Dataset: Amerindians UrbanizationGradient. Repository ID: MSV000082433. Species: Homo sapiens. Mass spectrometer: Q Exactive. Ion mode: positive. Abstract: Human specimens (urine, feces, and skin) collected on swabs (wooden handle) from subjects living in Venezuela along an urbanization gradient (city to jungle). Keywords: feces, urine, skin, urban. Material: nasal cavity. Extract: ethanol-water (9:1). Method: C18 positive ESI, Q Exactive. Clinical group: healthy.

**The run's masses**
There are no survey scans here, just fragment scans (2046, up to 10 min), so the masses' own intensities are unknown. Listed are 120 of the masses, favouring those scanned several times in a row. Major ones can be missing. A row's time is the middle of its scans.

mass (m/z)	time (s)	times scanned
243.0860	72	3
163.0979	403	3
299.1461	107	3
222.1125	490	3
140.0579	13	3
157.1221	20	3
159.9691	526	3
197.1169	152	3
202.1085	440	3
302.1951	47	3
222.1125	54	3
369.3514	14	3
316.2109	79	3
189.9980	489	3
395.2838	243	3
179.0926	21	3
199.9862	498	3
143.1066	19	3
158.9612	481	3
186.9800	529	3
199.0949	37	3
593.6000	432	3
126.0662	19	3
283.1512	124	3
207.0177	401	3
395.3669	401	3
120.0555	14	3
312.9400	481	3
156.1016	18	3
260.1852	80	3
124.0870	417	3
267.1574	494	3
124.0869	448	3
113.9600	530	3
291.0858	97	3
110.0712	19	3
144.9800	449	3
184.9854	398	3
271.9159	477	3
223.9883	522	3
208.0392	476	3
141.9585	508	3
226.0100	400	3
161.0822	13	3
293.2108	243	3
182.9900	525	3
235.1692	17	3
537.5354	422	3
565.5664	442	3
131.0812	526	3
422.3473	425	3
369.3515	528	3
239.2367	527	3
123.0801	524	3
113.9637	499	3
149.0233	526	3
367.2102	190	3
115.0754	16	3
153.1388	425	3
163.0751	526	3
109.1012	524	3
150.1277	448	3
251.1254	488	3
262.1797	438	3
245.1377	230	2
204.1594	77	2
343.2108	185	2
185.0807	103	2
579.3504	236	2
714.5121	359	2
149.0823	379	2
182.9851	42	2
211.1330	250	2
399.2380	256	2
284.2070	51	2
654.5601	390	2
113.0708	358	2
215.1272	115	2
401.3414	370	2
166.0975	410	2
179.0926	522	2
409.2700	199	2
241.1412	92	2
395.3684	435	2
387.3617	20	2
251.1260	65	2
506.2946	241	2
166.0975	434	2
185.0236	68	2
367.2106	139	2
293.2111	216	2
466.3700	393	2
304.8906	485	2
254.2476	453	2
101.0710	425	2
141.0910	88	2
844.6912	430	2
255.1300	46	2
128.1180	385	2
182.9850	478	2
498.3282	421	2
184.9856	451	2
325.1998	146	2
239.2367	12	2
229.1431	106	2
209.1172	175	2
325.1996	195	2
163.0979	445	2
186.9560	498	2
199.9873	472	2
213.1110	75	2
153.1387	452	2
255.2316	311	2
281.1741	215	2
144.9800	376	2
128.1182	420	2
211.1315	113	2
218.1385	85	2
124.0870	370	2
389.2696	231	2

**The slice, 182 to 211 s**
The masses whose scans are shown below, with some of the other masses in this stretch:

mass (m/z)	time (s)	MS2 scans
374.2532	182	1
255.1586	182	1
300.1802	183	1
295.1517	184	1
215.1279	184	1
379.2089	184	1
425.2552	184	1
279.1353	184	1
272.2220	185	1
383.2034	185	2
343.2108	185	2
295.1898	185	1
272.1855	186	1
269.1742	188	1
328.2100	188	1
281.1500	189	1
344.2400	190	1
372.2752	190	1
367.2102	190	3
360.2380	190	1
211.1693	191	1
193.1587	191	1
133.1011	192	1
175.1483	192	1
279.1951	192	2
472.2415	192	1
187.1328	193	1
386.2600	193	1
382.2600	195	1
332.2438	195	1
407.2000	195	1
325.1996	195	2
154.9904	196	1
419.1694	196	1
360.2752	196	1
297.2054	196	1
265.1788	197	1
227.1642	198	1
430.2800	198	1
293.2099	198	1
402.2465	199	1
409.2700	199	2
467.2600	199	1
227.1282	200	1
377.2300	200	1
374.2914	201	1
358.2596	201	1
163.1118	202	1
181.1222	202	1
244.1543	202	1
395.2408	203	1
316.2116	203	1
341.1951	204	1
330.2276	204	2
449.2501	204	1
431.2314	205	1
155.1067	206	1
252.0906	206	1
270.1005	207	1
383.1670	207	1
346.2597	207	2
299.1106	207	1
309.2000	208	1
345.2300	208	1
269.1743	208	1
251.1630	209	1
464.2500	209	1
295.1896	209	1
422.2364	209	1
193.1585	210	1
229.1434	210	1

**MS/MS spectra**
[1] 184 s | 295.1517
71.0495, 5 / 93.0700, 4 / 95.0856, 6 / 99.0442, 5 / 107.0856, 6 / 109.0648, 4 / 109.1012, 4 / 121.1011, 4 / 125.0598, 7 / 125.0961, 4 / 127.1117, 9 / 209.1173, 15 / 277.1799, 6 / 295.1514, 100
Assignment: Ion formula C14H24NaO5+; adduct and structure open. This ion alone may not settle the call.
Assigned peaks: 71.0495: C4H7O+; 93.0700: C7H9+; 95.0856: C7H11+; 99.0442: C5H7O2+ (C9H17NaO3 lost); 107.0856: C8H11+ (C6H13NaO5 lost); 109.0648: C7H9O+ (C7H15NaO4 lost); 109.1012: C8H13+ (C6H11NaO5 lost); 125.0598: C7H9O2+ (C7H15NaO3 lost); 127.1117: C8H15O+ (C6H9NaO4 lost); 209.1173: C12H17O3+; 295.1514: precursor

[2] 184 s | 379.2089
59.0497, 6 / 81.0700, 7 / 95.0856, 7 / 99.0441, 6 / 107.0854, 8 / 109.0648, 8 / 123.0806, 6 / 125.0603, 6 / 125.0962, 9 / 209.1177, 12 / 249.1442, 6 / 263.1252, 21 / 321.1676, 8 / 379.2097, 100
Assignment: Ion formula C19H32NaO6+; adduct and structure open. This ion alone may not settle the call.
Assigned peaks: 59.0497: C3H7O+; 81.0700: C6H9+; 95.0856: C7H11+; 99.0441: C5H7O2+; 107.0854: C8H11+; 109.0648: C7H9O+; 123.0806: C8H11O+; 125.0603: C7H9O2+; 209.1177: C12H17O3+ (C7H15NaO3 lost); 263.1252: C13H20NaO4+ (C6H12O2 lost); 321.1676: C16H26NaO5+ (C3H6O lost); 379.2097: precursor

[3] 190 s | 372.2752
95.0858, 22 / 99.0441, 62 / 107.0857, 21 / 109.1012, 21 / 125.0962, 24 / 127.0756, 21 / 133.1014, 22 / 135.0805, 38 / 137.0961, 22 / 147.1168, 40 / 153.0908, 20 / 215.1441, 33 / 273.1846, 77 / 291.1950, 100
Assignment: Likely formula C20H34O5 ([M+NH4]+, ion C20H38NO5+). A better scan would help confirm this.
Assigned peaks: 95.0858: C7H11+; 99.0441: C5H7O2+; 107.0857: C8H11+; 109.1012: C8H13+; 127.0756: C7H11O2+; 135.0805: C9H11O+; 137.0961: C9H13O+; 147.1168: C11H15+; 153.0908: C9H13O2+; 273.1846: C18H25O2+; 291.1950: C18H27O3+

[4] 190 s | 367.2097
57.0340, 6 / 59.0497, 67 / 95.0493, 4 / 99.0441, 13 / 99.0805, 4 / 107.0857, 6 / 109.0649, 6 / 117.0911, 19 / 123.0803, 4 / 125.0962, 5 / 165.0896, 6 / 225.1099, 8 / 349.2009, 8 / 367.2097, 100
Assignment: Ion formula probably C20H31O6+. A better scan would help confirm this.
Assigned peaks: 57.0340: C3H5O+; 59.0497: C3H7O+; 95.0493: C6H7O+; 99.0441: C5H7O2+; 99.0805: C6H11O+; 107.0857: C8H11+; 109.0649: C7H9O+; 117.0911: C6H13O2+; 123.0803: C8H11O+; 349.2009: C20H29O5+ (H2O lost); 367.2097: precursor

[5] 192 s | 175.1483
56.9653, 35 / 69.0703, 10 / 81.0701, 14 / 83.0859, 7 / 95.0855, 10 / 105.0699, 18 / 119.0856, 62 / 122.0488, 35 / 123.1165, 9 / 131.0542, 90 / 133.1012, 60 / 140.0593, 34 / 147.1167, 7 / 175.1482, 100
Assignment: Ion formula C13H19+; adduct and structure open.

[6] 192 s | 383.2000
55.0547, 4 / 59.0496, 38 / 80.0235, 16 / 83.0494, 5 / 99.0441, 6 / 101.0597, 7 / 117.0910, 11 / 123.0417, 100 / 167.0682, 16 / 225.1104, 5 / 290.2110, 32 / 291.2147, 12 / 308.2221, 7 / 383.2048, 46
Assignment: Small ions: 117.0910 C6H13O2+, 101.0597 C5H9O2+, 99.0441 C5H7O2+, 80.0235 C3H2N3+, 59.0496 C3H7O+.

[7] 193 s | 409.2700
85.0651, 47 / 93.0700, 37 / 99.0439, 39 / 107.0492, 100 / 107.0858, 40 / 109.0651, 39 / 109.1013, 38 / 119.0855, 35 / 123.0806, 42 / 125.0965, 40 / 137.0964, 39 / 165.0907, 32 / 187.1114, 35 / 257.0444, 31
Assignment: Ranked ion formulas (unconfirmed): C22H37N2O5+ 0.47; C20H42O6P+ 0.09. Small ions: 137.0964 C9H13O+, 123.0806 C8H11O+, 119.0855 C9H11+, 109.1013 C8H13+, 109.0651 C7H9O+, 107.0858 C8H11+, 107.0492 C7H7O+, 93.0700 C7H9+, 85.0651 C5H9O+.

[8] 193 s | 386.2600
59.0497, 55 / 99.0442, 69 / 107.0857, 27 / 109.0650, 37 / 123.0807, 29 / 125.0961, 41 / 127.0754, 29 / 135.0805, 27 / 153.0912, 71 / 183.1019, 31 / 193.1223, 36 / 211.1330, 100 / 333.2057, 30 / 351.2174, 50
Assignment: Small ions: 135.0805 C9H11O+, 127.0754 C7H11O2+, 123.0807 C8H11O+, 109.0650 C7H9O+, 107.0857 C8H11+, 99.0442 C5H7O2+, 59.0497 C3H7O+.

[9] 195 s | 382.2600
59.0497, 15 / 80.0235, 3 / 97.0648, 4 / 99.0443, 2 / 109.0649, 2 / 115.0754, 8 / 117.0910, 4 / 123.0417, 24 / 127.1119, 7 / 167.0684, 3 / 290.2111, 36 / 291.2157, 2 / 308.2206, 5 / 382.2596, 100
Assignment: Likely formula C21H35NO5 ([M+H]+, ion C21H36NO5+).
Assigned peaks: 59.0497: C3H7O+; 97.0648: C6H9O+; 99.0443: C5H7O2+; 109.0649: C7H9O+; 115.0754: C6H11O2+; 117.0910: C6H13O2+; 127.1119: C8H15O+; 290.2111: C18H28NO2+ (C3H8O3 lost); 308.2206: C18H30NO3+ (C3H6O2 lost); 382.2596: precursor

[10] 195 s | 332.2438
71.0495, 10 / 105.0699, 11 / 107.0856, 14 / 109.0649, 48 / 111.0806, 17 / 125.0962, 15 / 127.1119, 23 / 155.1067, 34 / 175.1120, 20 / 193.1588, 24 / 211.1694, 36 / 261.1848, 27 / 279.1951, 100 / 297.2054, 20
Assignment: Likely formula C17H30O5 ([M+NH4]+, ion C17H34NO5+).
Assigned peaks: 71.0495: C4H7O+; 105.0699: C8H9+; 107.0856: C8H11+; 109.0649: C7H9O+; 111.0806: C7H11O+; 127.1119: C8H15O+; 155.1067: C9H15O2+ (C8H19NO3 lost); 175.1120: C12H15O+; 211.1694: C13H23O2+ (C4H11NO3 lost); 261.1848: C17H25O2+; 279.1951: C17H27O3+ (2 H2O + NH3 lost); 297.2054: C17H29O4+ (H2O + NH3 lost)

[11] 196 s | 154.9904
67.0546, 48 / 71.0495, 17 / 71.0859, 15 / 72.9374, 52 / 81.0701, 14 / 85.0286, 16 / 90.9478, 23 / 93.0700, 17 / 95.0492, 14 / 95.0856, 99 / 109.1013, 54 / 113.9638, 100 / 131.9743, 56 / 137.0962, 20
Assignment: Likely iron adduct ion: FeC4H7N2O+. A better scan would help confirm this.

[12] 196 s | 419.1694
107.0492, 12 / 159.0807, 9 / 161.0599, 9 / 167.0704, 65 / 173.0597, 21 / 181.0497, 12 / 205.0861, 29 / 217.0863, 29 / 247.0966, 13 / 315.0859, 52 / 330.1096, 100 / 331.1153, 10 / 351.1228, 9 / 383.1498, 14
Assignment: Likely syringaresinol, COc1cc(C2OCC3C(c4cc(OC)c(O)c(OC)c4)OCC23)cc(OC)c1O or a close isomer (C22H26O8, [M+H]+).
Structure candidates for C22H26O8 [M+H]+, most likely first: 0.33 syringaresinol, COc1cc(C2OCC3C(c4cc(OC)c(O)c(OC)c4)OCC23)cc(OC)c1O; 0.67 not listed
Assigned peaks: 107.0492: C7H7O+; 159.0807: C11H11O+; 161.0599: C10H9O2+; 167.0704: C9H11O3+; 173.0597: C11H9O2+; 181.0497: C9H9O4+; 205.0861: C12H13O3+; 217.0863: C13H13O3+; 247.0966: C14H15O4+ (C8H12O4 lost); 315.0859: C17H15O6+ (C5H12O2 lost); 330.1096: C18H18O6+•; 351.1228: C21H19O5+; 383.1498: C22H23O6+ (2 H2O lost)

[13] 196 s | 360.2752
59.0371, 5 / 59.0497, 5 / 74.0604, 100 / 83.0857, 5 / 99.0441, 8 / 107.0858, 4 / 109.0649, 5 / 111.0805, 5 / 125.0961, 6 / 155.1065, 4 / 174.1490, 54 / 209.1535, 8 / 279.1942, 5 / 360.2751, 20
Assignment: Ion formula probably C19H38NO5+. A better scan would help confirm this.
Assigned peaks: 59.0497: C3H7O+; 74.0604: C3H8NO+; 83.0857: C6H11+; 99.0441: C5H7O2+; 107.0858: C8H11+; 109.0649: C7H9O+; 111.0805: C7H11O+; 155.1065: C9H15O2+; 174.1490: C9H20NO2+ (C10H18O3 lost); 279.1942: C17H27O3+; 360.2751: precursor

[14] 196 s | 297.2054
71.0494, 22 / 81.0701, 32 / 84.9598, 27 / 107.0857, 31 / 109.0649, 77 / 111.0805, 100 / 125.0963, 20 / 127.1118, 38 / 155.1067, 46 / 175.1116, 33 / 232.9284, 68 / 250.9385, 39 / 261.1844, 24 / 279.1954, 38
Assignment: Ion formula probably C17H29O4+.
Assigned peaks: 71.0494: C4H7O+; 81.0701: C6H9+; 107.0857: C8H11+ (C9H18O4 lost); 109.0649: C7H9O+ (C10H20O3 lost); 111.0805: C7H11O+ (C10H18O3 lost); 127.1118: C8H15O+ (C9H14O3 lost); 155.1067: C9H15O2+ (C8H14O2 lost); 261.1844: C17H25O2+ (2 H2O lost); 279.1954: C17H27O3+ (H2O lost)

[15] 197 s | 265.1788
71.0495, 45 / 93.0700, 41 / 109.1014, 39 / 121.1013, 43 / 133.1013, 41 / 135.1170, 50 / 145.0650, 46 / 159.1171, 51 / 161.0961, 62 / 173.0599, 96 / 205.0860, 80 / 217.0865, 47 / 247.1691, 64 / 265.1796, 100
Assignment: Ion formula C16H25O3+; adduct and structure open.
Assigned peaks: 71.0495: C4H7O+ (C12H18O2 lost); 93.0700: C7H9+ (C9H16O3 lost); 109.1014: C8H13+ (C8H12O3 lost); 135.1170: C10H15+ (C6H10O3 lost); 145.0650: C10H9O+; 159.1171: C12H15+ (C4H10O3 lost); 161.0961: C11H13O+ (C5H12O2 lost); 247.1691: C16H23O2+ (H2O lost); 265.1796: precursor

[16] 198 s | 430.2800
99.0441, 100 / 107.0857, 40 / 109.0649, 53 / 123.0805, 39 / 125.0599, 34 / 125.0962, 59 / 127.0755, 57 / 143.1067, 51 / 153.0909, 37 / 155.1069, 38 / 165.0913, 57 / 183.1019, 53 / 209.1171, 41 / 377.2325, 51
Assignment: Likely formula C22H36O7 ([M+NH4]+, ion C22H40NO7+). A better scan would help confirm this.
Assigned peaks: 99.0441: C5H7O2+; 107.0857: C8H11+; 109.0649: C7H9O+; 123.0805: C8H11O+; 125.0599: C7H9O2+; 127.0755: C7H11O2+; 143.1067: C8H15O2+; 153.0909: C9H13O2+; 155.1069: C9H15O2+; 165.0913: C10H13O2+; 183.1019: C10H15O3+; 209.1171: C12H17O3+; 377.2325: C22H33O5+ (2 H2O + NH3 lost)

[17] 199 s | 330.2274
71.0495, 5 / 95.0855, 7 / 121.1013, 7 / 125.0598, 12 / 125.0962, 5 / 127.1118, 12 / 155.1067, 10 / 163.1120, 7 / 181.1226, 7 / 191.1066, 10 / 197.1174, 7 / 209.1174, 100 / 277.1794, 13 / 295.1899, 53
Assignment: Likely formula C17H28O5 ([M+NH4]+, ion C17H32NO5+).
Assigned peaks: 71.0495: C4H7O+; 95.0855: C7H11+; 125.0598: C7H9O2+; 127.1118: C8H15O+; 155.1067: C9H15O2+ (C8H17NO3 lost); 163.1120: C11H15O+; 181.1226: C11H17O2+ (C6H15NO3 lost); 197.1174: C11H17O3+ (C6H15NO2 lost); 277.1794: C17H25O3+ (2 H2O + NH3 lost); 295.1899: C17H27O4+ (H2O + NH3 lost)

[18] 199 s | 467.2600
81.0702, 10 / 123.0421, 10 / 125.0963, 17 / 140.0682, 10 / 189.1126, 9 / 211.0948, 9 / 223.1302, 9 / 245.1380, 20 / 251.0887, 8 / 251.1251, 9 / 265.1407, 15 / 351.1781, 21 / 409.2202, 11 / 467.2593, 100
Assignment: Likely formula C23H40O8 ([M+Na]+, ion C23H40NaO8+). A better scan would help confirm this.
Assigned peaks: 81.0702: C6H9+; 123.0421: C5H8NaO2+; 189.1126: C9H17O4+; 211.0948: C9H16NaO4+; 223.1302: C11H20NaO3+; 245.1380: C12H21O5+; 251.0887: C11H16NaO5+; 251.1251: C12H20NaO4+; 265.1407: C13H22NaO4+; 351.1781: C17H28NaO6+ (C6H12O2 lost); 467.2593: precursor

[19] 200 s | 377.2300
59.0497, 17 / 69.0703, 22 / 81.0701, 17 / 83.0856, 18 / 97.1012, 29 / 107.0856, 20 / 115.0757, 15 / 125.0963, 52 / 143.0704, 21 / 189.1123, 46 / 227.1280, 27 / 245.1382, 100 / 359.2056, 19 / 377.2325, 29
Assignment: Ion formula probably C22H33O5+. The call may need more than this one scan.
Assigned peaks: 59.0497: C3H7O+; 69.0703: C5H9+; 81.0701: C6H9+; 83.0856: C6H11+; 97.1012: C7H13+; 107.0856: C8H11+; 115.0757: C6H11O2+; 143.0704: C7H11O3+; 189.1123: C9H17O4+ (C13H16O lost); 227.1280: C12H19O4+ (C10H14O lost); 245.1382: C12H21O5+ (C10H12 lost); 377.2325: precursor

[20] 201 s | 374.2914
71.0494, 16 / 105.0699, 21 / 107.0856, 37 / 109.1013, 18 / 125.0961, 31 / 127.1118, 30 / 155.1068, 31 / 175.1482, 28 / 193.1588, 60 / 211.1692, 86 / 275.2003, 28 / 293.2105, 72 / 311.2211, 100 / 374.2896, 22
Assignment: Ranked ion formulas (unconfirmed): C20H40NO5+ 0.49. Small ions: 155.1068 C9H15O2+, 127.1118 C8H15O+, 109.1013 C8H13+, 107.0856 C8H11+, 105.0699 C8H9+, 71.0494 C4H7O+.

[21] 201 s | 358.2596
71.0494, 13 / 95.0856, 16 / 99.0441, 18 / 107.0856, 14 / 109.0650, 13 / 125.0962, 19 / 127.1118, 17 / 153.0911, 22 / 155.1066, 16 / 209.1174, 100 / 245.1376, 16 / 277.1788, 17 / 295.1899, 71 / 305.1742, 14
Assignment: Ion formula probably C19H36NO5+.
Assigned peaks: 71.0494: C4H7O+; 95.0856: C7H11+; 99.0441: C5H7O2+; 107.0856: C8H11+; 109.0650: C7H9O+; 127.1118: C8H15O+; 153.0911: C9H13O2+; 155.1066: C9H15O2+; 245.1376: C12H21O5+ (C7H15N lost); 277.1788: C17H25O3+; 295.1899: C17H27O4+

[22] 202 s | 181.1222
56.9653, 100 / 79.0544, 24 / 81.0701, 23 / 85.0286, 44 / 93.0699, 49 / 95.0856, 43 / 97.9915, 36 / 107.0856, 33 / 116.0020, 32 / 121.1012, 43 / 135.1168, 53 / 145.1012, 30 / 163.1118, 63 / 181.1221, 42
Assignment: Ion formula C11H17O2+; adduct and structure open.
Assigned peaks: 79.0544: C6H7+ (C5H10O2 lost); 81.0701: C6H9+ (C5H8O2 lost); 85.0286: C4H5O2+ (C7H12 lost); 93.0699: C7H9+ (C4H8O2 lost); 95.0856: C7H11+ (C4H6O2 lost); 107.0856: C8H11+ (C3H6O2 lost); 135.1168: C10H15+ (CH2O2 lost); 145.1012: C11H13+ (2 H2O lost); 163.1118: C11H15O+ (H2O lost); 181.1221: precursor

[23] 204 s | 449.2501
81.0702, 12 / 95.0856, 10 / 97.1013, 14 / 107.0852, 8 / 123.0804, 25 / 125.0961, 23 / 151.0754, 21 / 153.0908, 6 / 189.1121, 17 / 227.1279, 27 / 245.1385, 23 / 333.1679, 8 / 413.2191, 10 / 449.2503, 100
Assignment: Ion formula C23H38NaO7+; adduct and structure open. This ion alone may not settle the call.
Assigned peaks: 81.0702: C6H9+; 95.0856: C7H11+; 97.1013: C7H13+; 107.0852: C8H11+; 123.0804: C8H11O+; 151.0754: C9H11O2+; 153.0908: C9H13O2+; 189.1121: C9H17O4+; 227.1279: C12H19O4+; 245.1385: C12H21O5+; 333.1679: C17H26NaO5+ (C6H12O2 lost); 449.2503: precursor

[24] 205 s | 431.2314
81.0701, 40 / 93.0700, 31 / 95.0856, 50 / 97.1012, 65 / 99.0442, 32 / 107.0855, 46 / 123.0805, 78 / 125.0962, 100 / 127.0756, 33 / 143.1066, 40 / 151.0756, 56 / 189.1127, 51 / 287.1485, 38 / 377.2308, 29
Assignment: Small ions: 127.0756 C7H11O2+, 123.0805 C8H11O+, 107.0855 C8H11+, 99.0442 C5H7O2+, 97.1012 C7H13+, 95.0856 C7H11+, 93.0700 C7H9+, 81.0701 C6H9+.

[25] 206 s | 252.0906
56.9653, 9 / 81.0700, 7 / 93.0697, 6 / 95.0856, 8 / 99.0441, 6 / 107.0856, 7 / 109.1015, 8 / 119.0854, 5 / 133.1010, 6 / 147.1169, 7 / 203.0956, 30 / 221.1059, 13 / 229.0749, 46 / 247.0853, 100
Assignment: Small ions: 147.1169 C11H15+, 119.0854 C9H11+, 109.1015 C8H13+, 107.0856 C8H11+, 99.0441 C5H7O2+, 95.0856 C7H11+, 93.0697 C7H9+, 81.0700 C6H9+.

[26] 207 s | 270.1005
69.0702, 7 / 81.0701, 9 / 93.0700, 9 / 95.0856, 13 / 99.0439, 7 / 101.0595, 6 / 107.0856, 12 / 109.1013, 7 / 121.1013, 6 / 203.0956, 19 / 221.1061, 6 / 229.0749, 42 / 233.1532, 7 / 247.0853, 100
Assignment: Small ions: 109.1013 C8H13+, 107.0856 C8H11+, 95.0856 C7H11+, 93.0700 C7H9+, 81.0701 C6H9+, 69.0702 C5H9+.

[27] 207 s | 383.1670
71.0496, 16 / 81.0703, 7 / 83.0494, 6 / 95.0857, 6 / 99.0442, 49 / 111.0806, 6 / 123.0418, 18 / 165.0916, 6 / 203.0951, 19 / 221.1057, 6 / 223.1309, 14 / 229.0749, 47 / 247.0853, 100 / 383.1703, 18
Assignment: Ion formula probably C17H28NaO8+. The call may need more than this one scan. Much of the strong signal is not assigned to this ion.

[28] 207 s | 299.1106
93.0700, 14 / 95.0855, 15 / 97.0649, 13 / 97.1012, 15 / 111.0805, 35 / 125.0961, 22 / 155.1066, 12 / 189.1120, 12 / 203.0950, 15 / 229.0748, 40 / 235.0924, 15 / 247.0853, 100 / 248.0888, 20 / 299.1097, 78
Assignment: Ion formula probably C12H20NaO7+.

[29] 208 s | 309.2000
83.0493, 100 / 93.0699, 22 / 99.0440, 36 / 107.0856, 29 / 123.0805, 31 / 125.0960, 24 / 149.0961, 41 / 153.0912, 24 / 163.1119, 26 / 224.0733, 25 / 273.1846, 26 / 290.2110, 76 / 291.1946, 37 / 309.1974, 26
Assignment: Small ions: 163.1119 C11H15O+, 123.0805 C8H11O+, 107.0856 C8H11+, 93.0699 C7H9+, 83.0493 C5H7O+.

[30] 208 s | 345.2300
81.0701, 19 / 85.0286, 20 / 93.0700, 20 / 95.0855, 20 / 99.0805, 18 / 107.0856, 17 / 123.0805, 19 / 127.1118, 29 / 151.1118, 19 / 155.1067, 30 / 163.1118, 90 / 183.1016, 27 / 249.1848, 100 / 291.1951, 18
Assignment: Small ions: 155.1067 C9H15O2+, 151.1118 C10H15O+, 127.1118 C8H15O+, 123.0805 C8H11O+, 107.0856 C8H11+, 99.0805 C6H11O+, 95.0855 C7H11+, 93.0700 C7H9+, 85.0286 C4H5O2+, 81.0701 C6H9+.

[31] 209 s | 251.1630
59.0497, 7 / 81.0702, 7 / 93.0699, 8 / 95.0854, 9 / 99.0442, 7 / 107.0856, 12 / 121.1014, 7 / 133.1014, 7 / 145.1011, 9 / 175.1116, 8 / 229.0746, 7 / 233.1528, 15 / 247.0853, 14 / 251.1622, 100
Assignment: Precursor loses H2O to 233.1528. Small ions: 145.1011 C11H13+, 107.0856 C8H11+, 99.0442 C5H7O2+, 95.0854 C7H11+, 93.0699 C7H9+, 81.0702 C6H9+, 59.0497 C3H7O+.

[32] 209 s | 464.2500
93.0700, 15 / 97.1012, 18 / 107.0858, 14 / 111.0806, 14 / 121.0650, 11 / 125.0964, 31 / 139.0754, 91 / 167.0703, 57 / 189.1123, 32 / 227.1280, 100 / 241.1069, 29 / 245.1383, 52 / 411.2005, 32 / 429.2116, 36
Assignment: Ion formula probably C21H38NO10+.
Assigned peaks: 93.0700: C7H9+; 97.1012: C7H13+; 107.0858: C8H11+; 111.0806: C7H11O+; 121.0650: C8H9O+; 139.0754: C8H11O2+; 167.0703: C9H11O3+; 189.1123: C9H17O4+; 227.1280: C12H19O4+; 241.1069: C12H17O5+; 245.1383: C12H21O5+; 411.2005: C21H31O8+ (2 H2O + NH3 lost); 429.2116: C21H33O9+ (H2O + NH3 lost)

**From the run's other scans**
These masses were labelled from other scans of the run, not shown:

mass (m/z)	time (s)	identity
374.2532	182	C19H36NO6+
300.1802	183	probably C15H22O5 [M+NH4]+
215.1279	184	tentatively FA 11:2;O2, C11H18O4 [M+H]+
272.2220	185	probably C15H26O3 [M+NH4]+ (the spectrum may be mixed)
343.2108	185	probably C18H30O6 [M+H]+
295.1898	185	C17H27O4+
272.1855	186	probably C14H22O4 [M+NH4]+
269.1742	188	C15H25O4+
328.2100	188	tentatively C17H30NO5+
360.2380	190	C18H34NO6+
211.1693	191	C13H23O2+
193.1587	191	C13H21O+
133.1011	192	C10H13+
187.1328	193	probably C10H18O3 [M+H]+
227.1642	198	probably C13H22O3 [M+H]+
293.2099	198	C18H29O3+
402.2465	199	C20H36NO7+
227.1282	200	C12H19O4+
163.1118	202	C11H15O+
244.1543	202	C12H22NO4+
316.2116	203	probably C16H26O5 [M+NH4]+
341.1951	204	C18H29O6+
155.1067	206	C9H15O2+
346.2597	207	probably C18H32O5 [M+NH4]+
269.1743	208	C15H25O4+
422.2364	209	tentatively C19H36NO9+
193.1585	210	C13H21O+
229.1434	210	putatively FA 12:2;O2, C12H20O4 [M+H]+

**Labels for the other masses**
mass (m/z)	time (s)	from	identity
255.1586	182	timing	probably [M+H]+ of the molecule that gives 272.1855 (C14H22O4)
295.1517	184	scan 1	probably C14H24NaO5+
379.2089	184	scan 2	probably C19H32NaO6+
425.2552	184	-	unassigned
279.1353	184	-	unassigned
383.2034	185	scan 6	unassigned
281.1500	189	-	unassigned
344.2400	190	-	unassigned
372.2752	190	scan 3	probably C20H34O5 [M+NH4]+
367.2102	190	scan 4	tentatively C20H31O6+
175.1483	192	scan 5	probably C13H19+
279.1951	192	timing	probably [M+H-2H2O]+ of the molecule that gives 332.2438 (C17H30O5)
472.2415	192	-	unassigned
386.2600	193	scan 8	unassigned
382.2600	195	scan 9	probably C21H35NO5 [M+H]+
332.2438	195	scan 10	probably C17H30O5 [M+NH4]+
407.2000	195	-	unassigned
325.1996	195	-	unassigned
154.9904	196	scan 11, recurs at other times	probably an iron adduct ion (perhaps background, or a peak's tail)
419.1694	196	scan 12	likely syringaresinol or an isomer, C22H26O8 [M+H]+
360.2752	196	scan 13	tentatively C19H38NO5+
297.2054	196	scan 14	tentatively C17H29O4+
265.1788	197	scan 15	C16H25O3+
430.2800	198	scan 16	probably C22H36O7 [M+NH4]+
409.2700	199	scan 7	unassigned
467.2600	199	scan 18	probably C23H40O8 [M+Na]+
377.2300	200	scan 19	tentatively C22H33O5+
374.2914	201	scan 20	unassigned
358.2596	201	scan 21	tentatively C19H36NO5+
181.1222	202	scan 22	C11H17O2+
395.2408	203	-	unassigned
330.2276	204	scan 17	probably C17H28O5 [M+NH4]+
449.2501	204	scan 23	probably C23H38NaO7+
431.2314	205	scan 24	unassigned
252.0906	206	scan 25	unassigned
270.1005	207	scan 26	unassigned
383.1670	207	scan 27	tentatively C17H28NaO8+ (the spectrum may be mixed)
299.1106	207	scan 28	tentatively C12H20NaO7+
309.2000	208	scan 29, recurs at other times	unassigned (perhaps background, or a peak's tail)
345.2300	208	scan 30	unassigned
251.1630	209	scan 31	unassigned
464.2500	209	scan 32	tentatively C21H38NO10+
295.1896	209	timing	probably [M+H-H2O]+ of the molecule that gives 330.2276 (C17H28O5)

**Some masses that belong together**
- At 186 s, 2 masses probably come from one molecule, C14H22O4: 272.1855 [M+NH4]+ and 255.1586 [M+H]+.
- At 195 s, 2 masses probably come from one molecule, C17H30O5: 332.2438 [M+NH4]+ and 279.1951 [M+H-2H2O]+.
- At 204 s, 2 masses probably come from one molecule, C17H28O5: 330.2276 [M+NH4]+ and 295.1896 [M+H-H2O]+.